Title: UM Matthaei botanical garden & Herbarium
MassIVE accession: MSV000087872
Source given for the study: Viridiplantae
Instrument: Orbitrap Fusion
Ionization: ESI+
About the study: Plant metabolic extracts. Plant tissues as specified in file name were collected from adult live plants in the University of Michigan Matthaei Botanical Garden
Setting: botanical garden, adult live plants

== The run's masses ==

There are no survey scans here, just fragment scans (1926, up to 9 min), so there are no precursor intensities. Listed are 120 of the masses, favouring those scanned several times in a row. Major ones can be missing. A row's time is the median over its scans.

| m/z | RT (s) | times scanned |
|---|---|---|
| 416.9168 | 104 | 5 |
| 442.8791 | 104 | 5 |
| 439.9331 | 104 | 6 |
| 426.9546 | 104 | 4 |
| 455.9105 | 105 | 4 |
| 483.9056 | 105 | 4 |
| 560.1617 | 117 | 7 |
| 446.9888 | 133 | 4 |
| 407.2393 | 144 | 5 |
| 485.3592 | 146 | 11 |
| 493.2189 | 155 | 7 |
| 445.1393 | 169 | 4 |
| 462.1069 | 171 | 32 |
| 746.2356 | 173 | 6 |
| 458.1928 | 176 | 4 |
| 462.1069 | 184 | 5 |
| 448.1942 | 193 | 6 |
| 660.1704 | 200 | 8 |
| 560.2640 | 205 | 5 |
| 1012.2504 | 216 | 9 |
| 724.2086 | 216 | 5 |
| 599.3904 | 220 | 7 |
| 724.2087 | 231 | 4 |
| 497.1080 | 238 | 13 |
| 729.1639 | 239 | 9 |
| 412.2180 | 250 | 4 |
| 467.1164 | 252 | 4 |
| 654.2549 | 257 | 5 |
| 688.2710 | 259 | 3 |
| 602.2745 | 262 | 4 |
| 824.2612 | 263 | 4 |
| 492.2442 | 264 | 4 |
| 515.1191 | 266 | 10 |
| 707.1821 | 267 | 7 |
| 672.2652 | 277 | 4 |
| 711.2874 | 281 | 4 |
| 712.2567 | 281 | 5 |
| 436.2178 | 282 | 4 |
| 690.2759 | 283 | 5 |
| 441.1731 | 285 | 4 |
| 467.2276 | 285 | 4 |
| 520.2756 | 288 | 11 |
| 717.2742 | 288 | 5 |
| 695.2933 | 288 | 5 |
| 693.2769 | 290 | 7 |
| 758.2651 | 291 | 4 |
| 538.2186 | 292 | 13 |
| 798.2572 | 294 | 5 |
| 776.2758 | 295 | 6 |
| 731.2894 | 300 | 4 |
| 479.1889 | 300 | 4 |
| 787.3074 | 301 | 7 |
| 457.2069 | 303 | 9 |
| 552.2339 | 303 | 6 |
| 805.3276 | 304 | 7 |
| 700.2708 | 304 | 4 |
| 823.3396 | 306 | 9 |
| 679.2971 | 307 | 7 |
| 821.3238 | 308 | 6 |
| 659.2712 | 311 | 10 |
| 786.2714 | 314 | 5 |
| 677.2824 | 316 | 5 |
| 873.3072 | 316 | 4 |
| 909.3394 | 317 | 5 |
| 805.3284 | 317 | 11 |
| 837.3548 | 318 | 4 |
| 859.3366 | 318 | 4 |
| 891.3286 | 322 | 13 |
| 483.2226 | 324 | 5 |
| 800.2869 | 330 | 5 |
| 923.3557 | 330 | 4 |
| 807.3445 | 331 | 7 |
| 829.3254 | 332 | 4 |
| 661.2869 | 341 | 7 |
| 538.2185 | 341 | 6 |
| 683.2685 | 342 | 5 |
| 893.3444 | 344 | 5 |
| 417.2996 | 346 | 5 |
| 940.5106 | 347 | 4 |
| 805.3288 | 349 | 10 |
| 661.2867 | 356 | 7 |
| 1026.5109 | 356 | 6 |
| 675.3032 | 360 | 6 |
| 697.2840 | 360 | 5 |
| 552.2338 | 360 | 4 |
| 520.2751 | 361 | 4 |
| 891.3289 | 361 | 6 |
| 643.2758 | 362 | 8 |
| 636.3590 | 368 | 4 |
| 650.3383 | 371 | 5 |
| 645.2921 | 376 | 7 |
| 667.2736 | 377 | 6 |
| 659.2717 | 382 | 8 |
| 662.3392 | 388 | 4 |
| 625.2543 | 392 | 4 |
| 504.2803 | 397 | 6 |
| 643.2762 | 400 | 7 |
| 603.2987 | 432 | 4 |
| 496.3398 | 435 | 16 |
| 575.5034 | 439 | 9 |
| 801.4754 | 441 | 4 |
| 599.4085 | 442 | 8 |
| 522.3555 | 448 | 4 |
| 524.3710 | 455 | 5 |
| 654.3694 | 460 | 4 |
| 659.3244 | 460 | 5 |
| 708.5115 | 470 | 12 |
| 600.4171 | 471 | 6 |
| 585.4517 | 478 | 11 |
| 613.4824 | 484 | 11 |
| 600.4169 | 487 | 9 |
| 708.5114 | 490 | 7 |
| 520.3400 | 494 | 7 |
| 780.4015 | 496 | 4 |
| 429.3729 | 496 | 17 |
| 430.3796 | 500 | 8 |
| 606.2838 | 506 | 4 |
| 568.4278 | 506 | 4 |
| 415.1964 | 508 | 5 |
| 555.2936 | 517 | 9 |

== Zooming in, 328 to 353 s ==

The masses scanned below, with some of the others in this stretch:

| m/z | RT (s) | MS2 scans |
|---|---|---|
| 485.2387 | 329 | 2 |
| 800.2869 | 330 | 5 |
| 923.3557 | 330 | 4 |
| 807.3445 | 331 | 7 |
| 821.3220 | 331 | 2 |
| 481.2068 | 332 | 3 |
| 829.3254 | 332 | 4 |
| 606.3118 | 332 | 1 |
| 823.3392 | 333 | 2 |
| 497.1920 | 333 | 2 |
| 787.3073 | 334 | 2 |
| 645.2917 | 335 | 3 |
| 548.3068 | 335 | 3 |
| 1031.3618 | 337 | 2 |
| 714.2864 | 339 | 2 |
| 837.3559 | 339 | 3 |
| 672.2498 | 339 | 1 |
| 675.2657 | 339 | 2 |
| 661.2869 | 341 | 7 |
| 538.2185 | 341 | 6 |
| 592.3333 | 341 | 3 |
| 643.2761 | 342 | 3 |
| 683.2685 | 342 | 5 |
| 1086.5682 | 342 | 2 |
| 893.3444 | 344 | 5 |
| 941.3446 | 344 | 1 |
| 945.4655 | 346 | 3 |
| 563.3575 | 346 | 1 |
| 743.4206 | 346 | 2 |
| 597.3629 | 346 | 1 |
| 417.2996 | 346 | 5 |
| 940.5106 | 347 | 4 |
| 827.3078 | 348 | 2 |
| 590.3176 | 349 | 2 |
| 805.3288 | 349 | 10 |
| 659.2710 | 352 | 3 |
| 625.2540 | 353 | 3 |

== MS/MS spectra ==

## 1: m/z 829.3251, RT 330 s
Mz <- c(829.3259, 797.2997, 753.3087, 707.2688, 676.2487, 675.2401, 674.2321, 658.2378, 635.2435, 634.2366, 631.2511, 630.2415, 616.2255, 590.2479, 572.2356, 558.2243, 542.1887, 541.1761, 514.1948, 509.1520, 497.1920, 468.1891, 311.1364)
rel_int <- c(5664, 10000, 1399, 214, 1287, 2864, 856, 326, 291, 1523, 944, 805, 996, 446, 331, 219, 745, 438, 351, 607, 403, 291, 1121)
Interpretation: Ion C41H50N4NaO13+, likely [M+Na]+ of C41H50N4O13; structure open. (p = 0.91). Likely class: Tetrapyrroles and derivatives.
Possible structures for C41H50N4O13 [M+Na]+ (probability):
  0.44 C=CC1=C(C)C(Cc2[nH]c(C3c4[nH]c(Cc5[nH]c(C=O)c(C)c5CCOC5OC(CO)C(O)C(O)C5O)c(C)c4C(=O)C3C(=O)OC)c(CCC(=O)O)c2C)NC1=O
  0.56 other
Peaks:
  829.3259 C41H50N4NaO13+ (precursor)
  797.2997 C40H46N4NaO12+ (CH4O lost)
  676.2487 C33H39N3NaO11+
  674.2321 C33H37N3NaO11+
  634.2366 C31H37N3NaO10+
  630.2415 C32H37N3NaO9+
  590.2479 C30H37N3NaO8+
  542.1887 C24H32NO13+
  541.1761 C20H30N4NaO12+
  509.1520 C21H25N4O11+
  497.1920 C26H29N2O8+

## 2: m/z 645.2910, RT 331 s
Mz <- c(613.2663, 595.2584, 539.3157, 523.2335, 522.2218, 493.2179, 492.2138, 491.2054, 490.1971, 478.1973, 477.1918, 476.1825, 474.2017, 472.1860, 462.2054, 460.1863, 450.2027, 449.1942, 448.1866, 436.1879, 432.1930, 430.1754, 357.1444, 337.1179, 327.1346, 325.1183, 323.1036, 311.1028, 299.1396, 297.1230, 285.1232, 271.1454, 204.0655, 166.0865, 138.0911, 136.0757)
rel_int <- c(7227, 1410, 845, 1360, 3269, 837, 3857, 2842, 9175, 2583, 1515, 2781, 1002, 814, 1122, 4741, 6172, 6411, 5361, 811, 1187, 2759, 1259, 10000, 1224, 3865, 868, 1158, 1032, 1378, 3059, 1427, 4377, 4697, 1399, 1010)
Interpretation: Ion C35H41N4O8+, likely [M+H]+ of C35H40N4O8; structure open. (p = 0.98). Likely class: Tetrapyrroles and derivatives.
Possible structures for C35H40N4O8 [M+H]+ (probability):
  0.46 C=CC1=C(C)C(Cc2[nH]c(C3c4[nH]c(Cc5[nH]c(C=O)c(C)c5CCO)c(C)c4C(=O)C3C(=O)OC)c(CCC(=O)O)c2C)NC1=O
  0.54 other
Peaks:
  613.2663 C34H37N4O7+ (CH4O lost)
  492.2138 C27H30N3O6+
  491.2054 C27H29N3O6+•
  490.1971 C27H28N3O6+
  478.1973 C26H28N3O6+
  477.1918 C28H29O7+
  476.1825 C26H26N3O6+
  474.2017 C27H28N3O5+
  472.1860 C27H26N3O5+
  460.1863 C26H26N3O5+
  450.2027 C25H28N3O5+
  449.1942 C25H27N3O5+•
  448.1866 C25H26N3O5+
  436.1879 C24H26N3O5+
  432.1930 C25H26N3O4+
  430.1754 C25H24N3O4+
  357.1444 C19H21N2O5+
  337.1179 C19H17N2O4+
  327.1346 C18H19N2O4+
  325.1183 C18H17N2O4+
  323.1036 C18H15N2O4+
  311.1028 C17H15N2O4+
  299.1396 C17H19N2O3+
  297.1230 C17H17N2O3+
  285.1232 C16H17N2O3+
  271.1454 C16H19N2O2+
  204.0655 C11H10NO3+
  166.0865 C9H12NO2+
  138.0911 C8H12NO+
  136.0757 C8H10NO+

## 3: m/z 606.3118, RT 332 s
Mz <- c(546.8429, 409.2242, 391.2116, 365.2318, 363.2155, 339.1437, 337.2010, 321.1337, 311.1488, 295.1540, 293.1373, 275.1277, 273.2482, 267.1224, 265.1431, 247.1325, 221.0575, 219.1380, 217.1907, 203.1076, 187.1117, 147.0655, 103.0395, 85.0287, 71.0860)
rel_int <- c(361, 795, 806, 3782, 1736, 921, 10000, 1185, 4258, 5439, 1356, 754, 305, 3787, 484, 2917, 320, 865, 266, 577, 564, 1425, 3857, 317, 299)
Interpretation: Ion C28H48NO13+, likely [M+NH4]+ of C28H44O13; structure open. (p = 0.81).
Peaks:
  365.2318 C21H33O5+
  339.1437 C17H23O7+
  337.2010 C19H29O5+
  321.1337 C17H21O6+
  311.1488 C16H23O6+
  295.1540 C16H23O5+
  275.1277 C16H19O4+
  267.1224 C14H19O5+
  265.1431 C15H21O4+
  247.1325 C15H19O3+
  219.1380 C14H19O2+
  203.1076 C13H15O2+
  187.1117 C13H15O+
  147.0655 C6H11O4+
  103.0395 C4H7O3+

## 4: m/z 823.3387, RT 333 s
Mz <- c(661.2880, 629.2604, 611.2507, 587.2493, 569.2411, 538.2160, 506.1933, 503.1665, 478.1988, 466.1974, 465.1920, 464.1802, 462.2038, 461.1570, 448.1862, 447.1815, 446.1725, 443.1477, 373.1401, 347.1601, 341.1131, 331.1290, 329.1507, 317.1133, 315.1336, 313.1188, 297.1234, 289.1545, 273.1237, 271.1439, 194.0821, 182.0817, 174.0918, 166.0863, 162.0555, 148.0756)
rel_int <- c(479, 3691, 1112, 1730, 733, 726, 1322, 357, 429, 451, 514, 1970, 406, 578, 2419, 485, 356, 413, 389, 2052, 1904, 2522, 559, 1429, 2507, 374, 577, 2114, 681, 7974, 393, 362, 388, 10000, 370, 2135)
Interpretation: Best ion formula, uncertain: C41H51N4O14+. This ion alone may not settle the call. (p = 0.61).
Peaks:
  661.2880 C35H41N4O9+
  569.2411 C32H33N4O6+
  506.1933 C27H28N3O7+
  478.1988 C26H28N3O6+
  466.1974 C25H28N3O6+
  464.1802 C22H28N2O9+•
  462.2038 C26H28N3O5+
  461.1570 C22H25N2O9+
  448.1862 C25H26N3O5+
  347.1601 C18H23N2O5+
  341.1131 C18H17N2O5+
  331.1290 C17H19N2O5+
  329.1507 C18H21N2O4+
  317.1133 C16H17N2O5+
  315.1336 C17H19N2O4+
  297.1234 C17H17N2O3+
  289.1545 C16H21N2O3+
  273.1237 C15H17N2O3+
  271.1439 C16H19N2O2+
  166.0863 C9H12NO2+
  148.0756 C9H10NO+

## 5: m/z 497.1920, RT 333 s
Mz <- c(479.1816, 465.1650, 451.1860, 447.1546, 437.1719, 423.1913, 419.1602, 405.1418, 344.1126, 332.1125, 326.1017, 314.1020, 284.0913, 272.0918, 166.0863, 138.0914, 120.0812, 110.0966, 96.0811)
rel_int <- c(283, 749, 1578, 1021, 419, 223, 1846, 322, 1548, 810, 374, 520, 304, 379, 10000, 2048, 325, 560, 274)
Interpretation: Ion C26H29N2O8+, likely [M+H]+ of C26H28N2O8; structure open. (p = 0.74).
Peaks:
  465.1650 C25H25N2O7+ (CH4O lost)
  451.1860 C25H27N2O6+ (CH2O2 lost)
  447.1546 C25H23N2O6+
  437.1719 C24H25N2O6+ (C2H4O2 lost)
  419.1602 C24H23N2O5+ (C2H6O3 lost)
  344.1126 C18H18NO6+
  332.1125 C17H18NO6+
  314.1020 C17H16NO5+
  166.0863 C9H12NO2+
  138.0914 C8H12NO+
  110.0966 C7H12N+

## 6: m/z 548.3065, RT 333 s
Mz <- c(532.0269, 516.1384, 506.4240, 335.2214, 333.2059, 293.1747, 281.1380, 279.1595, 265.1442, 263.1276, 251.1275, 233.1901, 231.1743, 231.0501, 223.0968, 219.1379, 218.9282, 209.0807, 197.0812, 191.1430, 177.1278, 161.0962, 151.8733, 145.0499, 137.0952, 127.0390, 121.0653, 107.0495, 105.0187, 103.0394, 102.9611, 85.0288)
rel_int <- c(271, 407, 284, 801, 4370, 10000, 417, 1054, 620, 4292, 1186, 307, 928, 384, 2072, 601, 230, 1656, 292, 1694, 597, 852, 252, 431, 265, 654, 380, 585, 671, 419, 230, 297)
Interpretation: Ion C26H46NO11+, likely [M+NH4]+ of C26H42O11; structure open. (p = 0.85).
Peaks:
  335.2214 C20H31O4+
  293.1747 C17H25O4+
  281.1380 C15H21O5+
  279.1595 C16H23O4+
  265.1442 C15H21O4+
  263.1276 C15H19O4+
  251.1275 C14H19O4+
  231.1743 C16H23O+
  223.0968 C12H15O4+
  219.1379 C14H19O2+
  209.0807 C11H13O4+
  191.1430 C13H19O+
  177.1278 C12H17O+
  161.0962 C11H13O+
  145.0499 C6H9O4+
  127.0390 C6H7O3+
  107.0495 C7H7O+
  105.0187 C3H5O4+
  103.0394 C4H7O3+

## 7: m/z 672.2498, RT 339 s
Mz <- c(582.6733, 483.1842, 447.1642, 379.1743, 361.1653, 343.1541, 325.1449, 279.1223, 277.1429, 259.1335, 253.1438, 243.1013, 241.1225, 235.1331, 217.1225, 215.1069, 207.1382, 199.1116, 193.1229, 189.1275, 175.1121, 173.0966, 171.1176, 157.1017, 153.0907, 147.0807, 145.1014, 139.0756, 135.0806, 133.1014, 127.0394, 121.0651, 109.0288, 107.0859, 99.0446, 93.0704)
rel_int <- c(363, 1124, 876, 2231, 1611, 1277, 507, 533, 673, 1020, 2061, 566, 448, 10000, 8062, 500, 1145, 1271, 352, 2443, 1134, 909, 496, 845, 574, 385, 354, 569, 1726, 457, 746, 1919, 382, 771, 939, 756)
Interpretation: Ion C30H42NO16+, likely [M+NH4]+ of C30H38O16; structure open. (p = 0.75).
Peaks:
  361.1653 C20H25O6+
  343.1541 C20H23O5+
  325.1449 C20H21O4+
  279.1223 C15H19O5+
  277.1429 C16H21O4+
  259.1335 C16H19O3+
  253.1438 C14H21O4+
  243.1013 C15H15O3+
  241.1225 C16H17O2+
  235.1331 C14H19O3+
  217.1225 C14H17O2+
  215.1069 C14H15O2+
  207.1382 C13H19O2+
  199.1116 C14H15O+
  189.1275 C13H17O+
  175.1121 C12H15O+
  173.0966 C12H13O+
  171.1176 C13H15+
  157.1017 C12H13+
  153.0907 C9H13O2+
  139.0756 C8H11O2+
  135.0806 C9H11O+
  133.1014 C10H13+
  127.0394 C6H7O3+
  121.0651 C8H9O+
  107.0859 C8H11+
  99.0446 C5H7O2+
  93.0704 C7H9+

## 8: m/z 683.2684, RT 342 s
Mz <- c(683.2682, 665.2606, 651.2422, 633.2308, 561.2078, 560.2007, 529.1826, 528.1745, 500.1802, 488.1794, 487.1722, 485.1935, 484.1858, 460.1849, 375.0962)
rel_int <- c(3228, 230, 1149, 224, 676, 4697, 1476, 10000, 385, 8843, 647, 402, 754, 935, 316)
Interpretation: Ion C35H40N4NaO9+, likely [M+Na]+ of C35H40N4O9; structure open. (p = 0.96). Likely class: Tetrapyrroles and derivatives.
Peaks:
  683.2682 C35H40N4NaO9+ (precursor)
  651.2422 C34H36N4NaO8+ (CH4O lost)
  560.2007 C28H31N3NaO8+
  528.1745 C27H27N3NaO7+
  488.1794 C25H27N3NaO6+
  484.1858 C26H27N3NaO5+
  460.1849 C24H27N3NaO5+

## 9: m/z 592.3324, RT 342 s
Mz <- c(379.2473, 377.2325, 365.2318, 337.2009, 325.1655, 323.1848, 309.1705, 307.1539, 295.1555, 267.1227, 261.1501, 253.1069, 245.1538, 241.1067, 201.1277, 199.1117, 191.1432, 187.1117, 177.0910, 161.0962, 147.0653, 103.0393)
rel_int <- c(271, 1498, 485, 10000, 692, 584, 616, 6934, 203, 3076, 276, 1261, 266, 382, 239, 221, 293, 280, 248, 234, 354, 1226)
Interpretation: Ion C28H50NO12+, likely [M+NH4]+ of C28H46O12; structure open. (p = 0.94).
Peaks:
  365.2318 C21H33O5+
  337.2009 C19H29O5+
  325.1655 C17H25O6+
  323.1848 C18H27O5+
  309.1705 C17H25O5+
  307.1539 C17H23O5+
  267.1227 C14H19O5+
  253.1069 C13H17O5+
  103.0393 C4H7O3+

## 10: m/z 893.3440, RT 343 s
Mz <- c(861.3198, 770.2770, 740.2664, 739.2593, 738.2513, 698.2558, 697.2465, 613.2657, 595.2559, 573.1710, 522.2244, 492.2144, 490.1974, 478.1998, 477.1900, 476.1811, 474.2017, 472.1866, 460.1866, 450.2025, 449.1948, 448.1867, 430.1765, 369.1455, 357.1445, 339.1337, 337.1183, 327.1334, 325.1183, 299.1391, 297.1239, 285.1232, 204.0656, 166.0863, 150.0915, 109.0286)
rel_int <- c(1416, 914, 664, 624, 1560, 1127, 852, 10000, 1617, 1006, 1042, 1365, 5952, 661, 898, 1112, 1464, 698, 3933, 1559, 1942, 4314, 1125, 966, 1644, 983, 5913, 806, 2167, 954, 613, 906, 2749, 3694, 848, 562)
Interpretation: Ion C44H53N4O16+, likely [M+H]+ of C44H52N4O16; structure open. (p = 0.97). Likely class: Tetrapyrroles and derivatives.
Possible structures for C44H52N4O16 [M+H]+ (probability):
  0.17 C=CC1=C(C)C(Cc2[nH]c(C3c4[nH]c(Cc5[nH]c(C=O)c(C)c5CCOC5OC(COC(=O)CC(=O)O)C(O)C(O)C5O)c(C)c4C(=O)C3C(=O)OC)c(CCC(=O)O)c2C)NC1=O (in silico)
  0.83 other
Peaks:
  861.3198 C43H49N4O15+ (CH4O lost)
  770.2770 C37H44N3O15+
  740.2664 C36H42N3O14+
  738.2513 C36H40N3O14+
  698.2558 C34H40N3O13+
  697.2465 C31H41N2O16+
  573.1710 C27H29N2O12+
  522.2244 C28H32N3O7+
  492.2144 C27H30N3O6+
  490.1974 C27H28N3O6+
  476.1811 C26H26N3O6+
  474.2017 C27H28N3O5+
  472.1866 C27H26N3O5+
  460.1866 C26H26N3O5+
  450.2025 C25H28N3O5+
  449.1948 C25H27N3O5+•
  448.1867 C25H26N3O5+
  430.1765 C25H24N3O4+
  369.1455 C20H21N2O5+
  357.1445 C19H21N2O5+
  339.1337 C19H19N2O4+
  337.1183 C19H17N2O4+
  325.1183 C18H17N2O4+
  299.1391 C17H19N2O3+
  297.1239 C17H17N2O3+
  285.1232 C16H17N2O3+
  204.0656 C11H10NO3+
  166.0863 C9H12NO2+
  150.0915 C9H12NO+
  109.0286 C6H5O2+

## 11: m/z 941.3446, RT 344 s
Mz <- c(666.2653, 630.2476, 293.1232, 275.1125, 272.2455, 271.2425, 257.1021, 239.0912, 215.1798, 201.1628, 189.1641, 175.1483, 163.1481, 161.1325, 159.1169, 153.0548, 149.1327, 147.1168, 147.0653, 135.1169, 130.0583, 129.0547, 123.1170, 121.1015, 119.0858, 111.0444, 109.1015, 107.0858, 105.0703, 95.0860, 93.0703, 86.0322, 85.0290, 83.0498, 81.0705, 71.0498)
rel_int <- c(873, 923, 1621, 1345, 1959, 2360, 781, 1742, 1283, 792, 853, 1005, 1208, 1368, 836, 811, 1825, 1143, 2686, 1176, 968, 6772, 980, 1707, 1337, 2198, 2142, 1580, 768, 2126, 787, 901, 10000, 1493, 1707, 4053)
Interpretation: Fragments with one fitting formula: 163.1481 C12H19+, 161.1325 C12H17+, 159.1169 C12H15+, 153.0548 C8H9O3+, 149.1327 C11H17+, 147.1168 C11H15+, 147.0653 C6H11O4+, 135.1169 C10H15+, 129.0547 C6H9O3+, 123.1170 C9H15+, 121.1015 C9H13+, 119.0858 C9H11+, 111.0444 C6H7O2+, 109.1015 C8H13+, 107.0858 C8H11+, 105.0703 C8H9+, 95.0860 C7H11+, 93.0703 C7H9+, 85.0290 C4H5O2+, 83.0498 C5H7O+.

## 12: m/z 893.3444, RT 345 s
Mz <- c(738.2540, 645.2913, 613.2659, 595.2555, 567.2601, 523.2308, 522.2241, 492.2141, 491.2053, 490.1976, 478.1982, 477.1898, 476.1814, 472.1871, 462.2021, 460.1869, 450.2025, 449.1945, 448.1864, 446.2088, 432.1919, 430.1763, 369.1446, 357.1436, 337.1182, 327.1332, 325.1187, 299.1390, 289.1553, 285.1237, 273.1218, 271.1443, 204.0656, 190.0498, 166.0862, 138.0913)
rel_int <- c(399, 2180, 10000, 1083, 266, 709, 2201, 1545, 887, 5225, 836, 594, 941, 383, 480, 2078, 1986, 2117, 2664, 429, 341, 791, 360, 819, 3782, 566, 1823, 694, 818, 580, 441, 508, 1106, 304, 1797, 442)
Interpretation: Ion C44H53N4O16+, likely [M+H]+ of C44H52N4O16; structure open. (p = 0.96). Likely class: Tetrapyrroles and derivatives.
Possible structures for C44H52N4O16 [M+H]+ (probability):
  0.17 C=CC1=C(C)C(Cc2[nH]c(C3c4[nH]c(Cc5[nH]c(C=O)c(C)c5CCOC5OC(COC(=O)CC(=O)O)C(O)C(O)C5O)c(C)c4C(=O)C3C(=O)OC)c(CCC(=O)O)c2C)NC1=O (in silico)
  0.83 other
Peaks:
  523.2308 C25H35N2O10+
  522.2241 C28H32N3O7+
  492.2141 C27H30N3O6+
  490.1976 C27H28N3O6+
  478.1982 C26H28N3O6+
  476.1814 C26H26N3O6+
  462.2021 C26H28N3O5+
  460.1869 C26H26N3O5+
  450.2025 C25H28N3O5+
  449.1945 C25H27N3O5+•
  448.1864 C25H26N3O5+
  446.2088 C26H28N3O4+
  430.1763 C25H24N3O4+
  337.1182 C19H17N2O4+
  325.1187 C18H17N2O4+
  299.1390 C17H19N2O3+
  289.1553 C16H21N2O3+
  285.1237 C16H17N2O3+
  271.1443 C16H19N2O2+
  204.0656 C11H10NO3+
  166.0862 C9H12NO2+
  138.0913 C8H12NO+

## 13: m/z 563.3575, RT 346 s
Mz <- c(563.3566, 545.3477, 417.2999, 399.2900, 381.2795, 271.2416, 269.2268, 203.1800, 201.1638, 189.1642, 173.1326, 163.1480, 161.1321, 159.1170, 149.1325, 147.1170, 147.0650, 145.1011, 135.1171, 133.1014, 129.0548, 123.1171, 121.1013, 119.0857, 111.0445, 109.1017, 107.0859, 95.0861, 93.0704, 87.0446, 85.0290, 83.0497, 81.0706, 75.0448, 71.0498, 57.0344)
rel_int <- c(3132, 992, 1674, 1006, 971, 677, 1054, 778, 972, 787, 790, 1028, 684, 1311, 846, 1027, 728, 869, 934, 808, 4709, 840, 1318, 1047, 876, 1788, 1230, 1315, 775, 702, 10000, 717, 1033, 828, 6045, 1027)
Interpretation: The ion is C32H51O8+. (p = 0.97).
Peaks:
  563.3566 C32H51O8+ (precursor)
  545.3477 C32H49O7+ (H2O lost)
  417.2999 C26H41O4+
  399.2900 C26H39O3+
  381.2795 C26H37O2+
  271.2416 C20H31+
  269.2268 C20H29+
  203.1800 C15H23+
  201.1638 C15H21+
  189.1642 C14H21+
  173.1326 C13H17+
  163.1480 C12H19+
  161.1321 C12H17+
  159.1170 C12H15+
  149.1325 C11H17+
  147.1170 C11H15+
  147.0650 C6H11O4+
  145.1011 C11H13+
  135.1171 C10H15+
  133.1014 C10H13+
  129.0548 C6H9O3+
  123.1171 C9H15+
  121.1013 C9H13+
  119.0857 C9H11+
  111.0445 C6H7O2+
  109.1017 C8H13+
  107.0859 C8H11+
  95.0861 C7H11+
  93.0704 C7H9+
  87.0446 C4H7O2+
  85.0290 C4H5O2+
  83.0497 C5H7O+
  81.0706 C6H9+
  75.0448 C3H7O2+
  71.0498 C4H7O+
  57.0344 C3H5O+

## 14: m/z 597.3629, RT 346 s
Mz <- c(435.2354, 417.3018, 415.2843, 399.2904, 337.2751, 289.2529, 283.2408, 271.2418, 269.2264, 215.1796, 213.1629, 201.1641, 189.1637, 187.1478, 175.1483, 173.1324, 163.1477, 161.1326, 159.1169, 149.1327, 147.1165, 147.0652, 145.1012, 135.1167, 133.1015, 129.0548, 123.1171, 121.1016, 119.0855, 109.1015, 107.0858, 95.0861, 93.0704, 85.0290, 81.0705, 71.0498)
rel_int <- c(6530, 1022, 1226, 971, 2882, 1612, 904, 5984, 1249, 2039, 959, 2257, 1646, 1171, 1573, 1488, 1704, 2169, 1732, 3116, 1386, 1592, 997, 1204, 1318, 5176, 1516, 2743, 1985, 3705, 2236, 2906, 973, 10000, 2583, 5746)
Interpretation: The ion is C32H53O10+. (p = 1.00). Likely class: Prenol lipids.
Peaks:
  417.3018 C26H41O4+
  415.2843 C26H39O4+
  399.2904 C26H39O3+
  337.2751 C21H37O3+
  289.2529 C20H33O+
  271.2418 C20H31+
  269.2264 C20H29+
  215.1796 C16H23+
  201.1641 C15H21+
  189.1637 C14H21+
  187.1478 C14H19+
  175.1483 C13H19+
  173.1324 C13H17+
  163.1477 C12H19+
  161.1326 C12H17+
  159.1169 C12H15+
  149.1327 C11H17+
  147.1165 C11H15+
  147.0652 C6H11O4+
  145.1012 C11H13+
  135.1167 C10H15+
  133.1015 C10H13+
  129.0548 C6H9O3+
  123.1171 C9H15+
  121.1016 C9H13+
  119.0855 C9H11+
  109.1015 C8H13+
  107.0858 C8H11+
  95.0861 C7H11+
  93.0704 C7H9+
  85.0290 C4H5O2+
  81.0705 C6H9+
  71.0498 C4H7O+

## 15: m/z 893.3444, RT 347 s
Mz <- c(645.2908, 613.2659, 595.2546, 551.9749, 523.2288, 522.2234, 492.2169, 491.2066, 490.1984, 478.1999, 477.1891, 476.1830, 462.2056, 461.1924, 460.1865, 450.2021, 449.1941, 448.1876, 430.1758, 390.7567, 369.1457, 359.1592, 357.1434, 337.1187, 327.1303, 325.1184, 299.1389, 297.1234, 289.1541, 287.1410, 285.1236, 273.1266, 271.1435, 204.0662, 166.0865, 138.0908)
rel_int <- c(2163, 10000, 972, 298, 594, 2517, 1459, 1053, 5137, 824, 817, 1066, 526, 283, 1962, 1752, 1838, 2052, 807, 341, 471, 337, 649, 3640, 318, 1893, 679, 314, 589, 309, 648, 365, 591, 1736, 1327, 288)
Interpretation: Ion C44H53N4O16+, likely [M+H]+ of C44H52N4O16; structure open. (p = 0.95). Likely class: Tetrapyrroles and derivatives.
Possible structures for C44H52N4O16 [M+H]+ (probability):
  0.17 C=CC1=C(C)C(Cc2[nH]c(C3c4[nH]c(Cc5[nH]c(C=O)c(C)c5CCOC5OC(COC(=O)CC(=O)O)C(O)C(O)C5O)c(C)c4C(=O)C3C(=O)OC)c(CCC(=O)O)c2C)NC1=O (in silico)
  0.83 other
Peaks:
  522.2234 C28H32N3O7+
  492.2169 C32H30NO4+
  491.2066 C29H31O7+
  490.1984 C27H28N3O6+
  476.1830 C26H26N3O6+
  460.1865 C26H26N3O5+
  450.2021 C25H28N3O5+
  449.1941 C25H27N3O5+•
  448.1876 C25H26N3O5+
  430.1758 C25H24N3O4+
  369.1457 C20H21N2O5+
  337.1187 C19H17N2O4+
  325.1184 C18H17N2O4+
  299.1389 C17H19N2O3+
  289.1541 C16H21N2O3+
  285.1236 C16H17N2O3+
  204.0662 C11H10NO3+
  166.0865 C9H12NO2+

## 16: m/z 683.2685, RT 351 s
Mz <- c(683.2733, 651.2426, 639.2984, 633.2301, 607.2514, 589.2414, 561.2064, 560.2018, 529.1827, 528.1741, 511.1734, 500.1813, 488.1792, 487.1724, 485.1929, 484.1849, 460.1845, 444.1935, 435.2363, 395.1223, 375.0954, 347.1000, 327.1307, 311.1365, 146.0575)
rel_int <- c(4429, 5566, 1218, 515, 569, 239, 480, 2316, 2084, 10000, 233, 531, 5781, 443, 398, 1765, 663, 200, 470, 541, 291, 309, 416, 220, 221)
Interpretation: Ion C35H40N4NaO9+, likely [M+Na]+ of C35H40N4O9; structure open. (p = 0.94). Likely class: Tetrapyrroles and derivatives.
Peaks:
  683.2733 C35H40N4NaO9+ (precursor)
  651.2426 C34H36N4NaO8+ (CH4O lost)
  528.1741 C27H27N3NaO7+
  488.1792 C25H27N3NaO6+
  484.1849 C26H27N3NaO5+
  460.1845 C24H27N3NaO5+
  395.1223 C19H20N2NaO6+
  327.1307 C13H19N4O6+

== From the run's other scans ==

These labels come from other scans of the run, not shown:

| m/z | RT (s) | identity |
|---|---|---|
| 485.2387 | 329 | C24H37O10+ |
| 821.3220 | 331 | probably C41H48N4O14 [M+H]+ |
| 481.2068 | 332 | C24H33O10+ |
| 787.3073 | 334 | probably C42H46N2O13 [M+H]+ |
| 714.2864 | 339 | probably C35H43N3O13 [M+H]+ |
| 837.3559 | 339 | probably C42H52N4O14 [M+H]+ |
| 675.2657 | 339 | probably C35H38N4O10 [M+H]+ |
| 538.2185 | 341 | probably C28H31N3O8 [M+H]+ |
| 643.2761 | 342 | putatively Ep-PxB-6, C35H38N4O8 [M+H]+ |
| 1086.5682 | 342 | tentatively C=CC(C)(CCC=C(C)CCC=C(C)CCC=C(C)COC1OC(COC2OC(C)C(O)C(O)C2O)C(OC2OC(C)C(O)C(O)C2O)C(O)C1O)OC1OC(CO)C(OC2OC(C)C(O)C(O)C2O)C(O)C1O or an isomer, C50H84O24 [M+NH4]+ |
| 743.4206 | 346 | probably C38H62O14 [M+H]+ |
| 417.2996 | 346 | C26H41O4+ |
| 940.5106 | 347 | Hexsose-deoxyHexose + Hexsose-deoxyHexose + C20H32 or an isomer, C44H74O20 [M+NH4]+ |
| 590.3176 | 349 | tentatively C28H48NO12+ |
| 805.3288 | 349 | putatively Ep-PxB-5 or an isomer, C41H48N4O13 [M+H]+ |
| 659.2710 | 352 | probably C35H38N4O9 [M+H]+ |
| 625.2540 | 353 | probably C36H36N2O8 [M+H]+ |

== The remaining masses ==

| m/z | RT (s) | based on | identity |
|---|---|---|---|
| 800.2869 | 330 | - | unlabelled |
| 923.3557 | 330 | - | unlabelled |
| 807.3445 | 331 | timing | probably [M+H]+ of the molecule that gives 829.3254 (C41H50N4O13) |
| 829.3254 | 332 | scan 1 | probably C41H50N4O13 [M+Na]+ |
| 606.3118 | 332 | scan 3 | probably C28H44O13 [M+NH4]+ |
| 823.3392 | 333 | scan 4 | tentatively C41H51N4O14+ |
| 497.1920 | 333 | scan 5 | probably C26H28N2O8 [M+H]+ |
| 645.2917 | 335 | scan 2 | probably C35H40N4O8 [M+H]+ |
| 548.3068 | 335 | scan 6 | probably C26H42O11 [M+NH4]+ |
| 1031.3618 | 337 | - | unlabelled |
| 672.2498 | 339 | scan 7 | probably C30H38O16 [M+NH4]+ |
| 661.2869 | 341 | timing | probably [M+H]+ of the molecule that gives 683.2685 (C35H40N4O9) |
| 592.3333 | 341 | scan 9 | probably C28H46O12 [M+NH4]+ |
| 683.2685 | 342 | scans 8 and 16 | probably C35H40N4O9 [M+Na]+ |
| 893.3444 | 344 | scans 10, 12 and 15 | probably C44H52N4O16 [M+H]+ |
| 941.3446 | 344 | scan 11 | unlabelled |
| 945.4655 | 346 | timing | probably [M+Na]+ of the molecule that gives 940.5106 (C44H74O20) |
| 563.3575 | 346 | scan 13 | C32H51O8+ |
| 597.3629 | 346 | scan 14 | C32H53O10+ |
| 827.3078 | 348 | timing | probably [M+Na]+ of the molecule that gives 805.3288 (putatively Ep-PxB-5 or an isomer) |

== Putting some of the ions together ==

- At 332 s, 2 masses probably come from one molecule, C41H50N4O13: 829.3254 [M+Na]+ and 807.3445 [M+H]+.
- At 342 s, 2 masses probably come from one molecule, C35H40N4O9: 683.2685 [M+Na]+ and 661.2869 [M+H]+.
- At 347 s, 2 masses probably come from one molecule, Hexsose-deoxyHexose + Hexsose-deoxyHexose + C20H32 or an isomer (C44H74O20): 940.5106 [M+NH4]+ and 945.4655 [M+Na]+.
- At 349 s, 2 masses probably come from one molecule, putatively Ep-PxB-5 or an isomer (C41H48N4O13): 805.3288 [M+H]+ and 827.3078 [M+Na]+.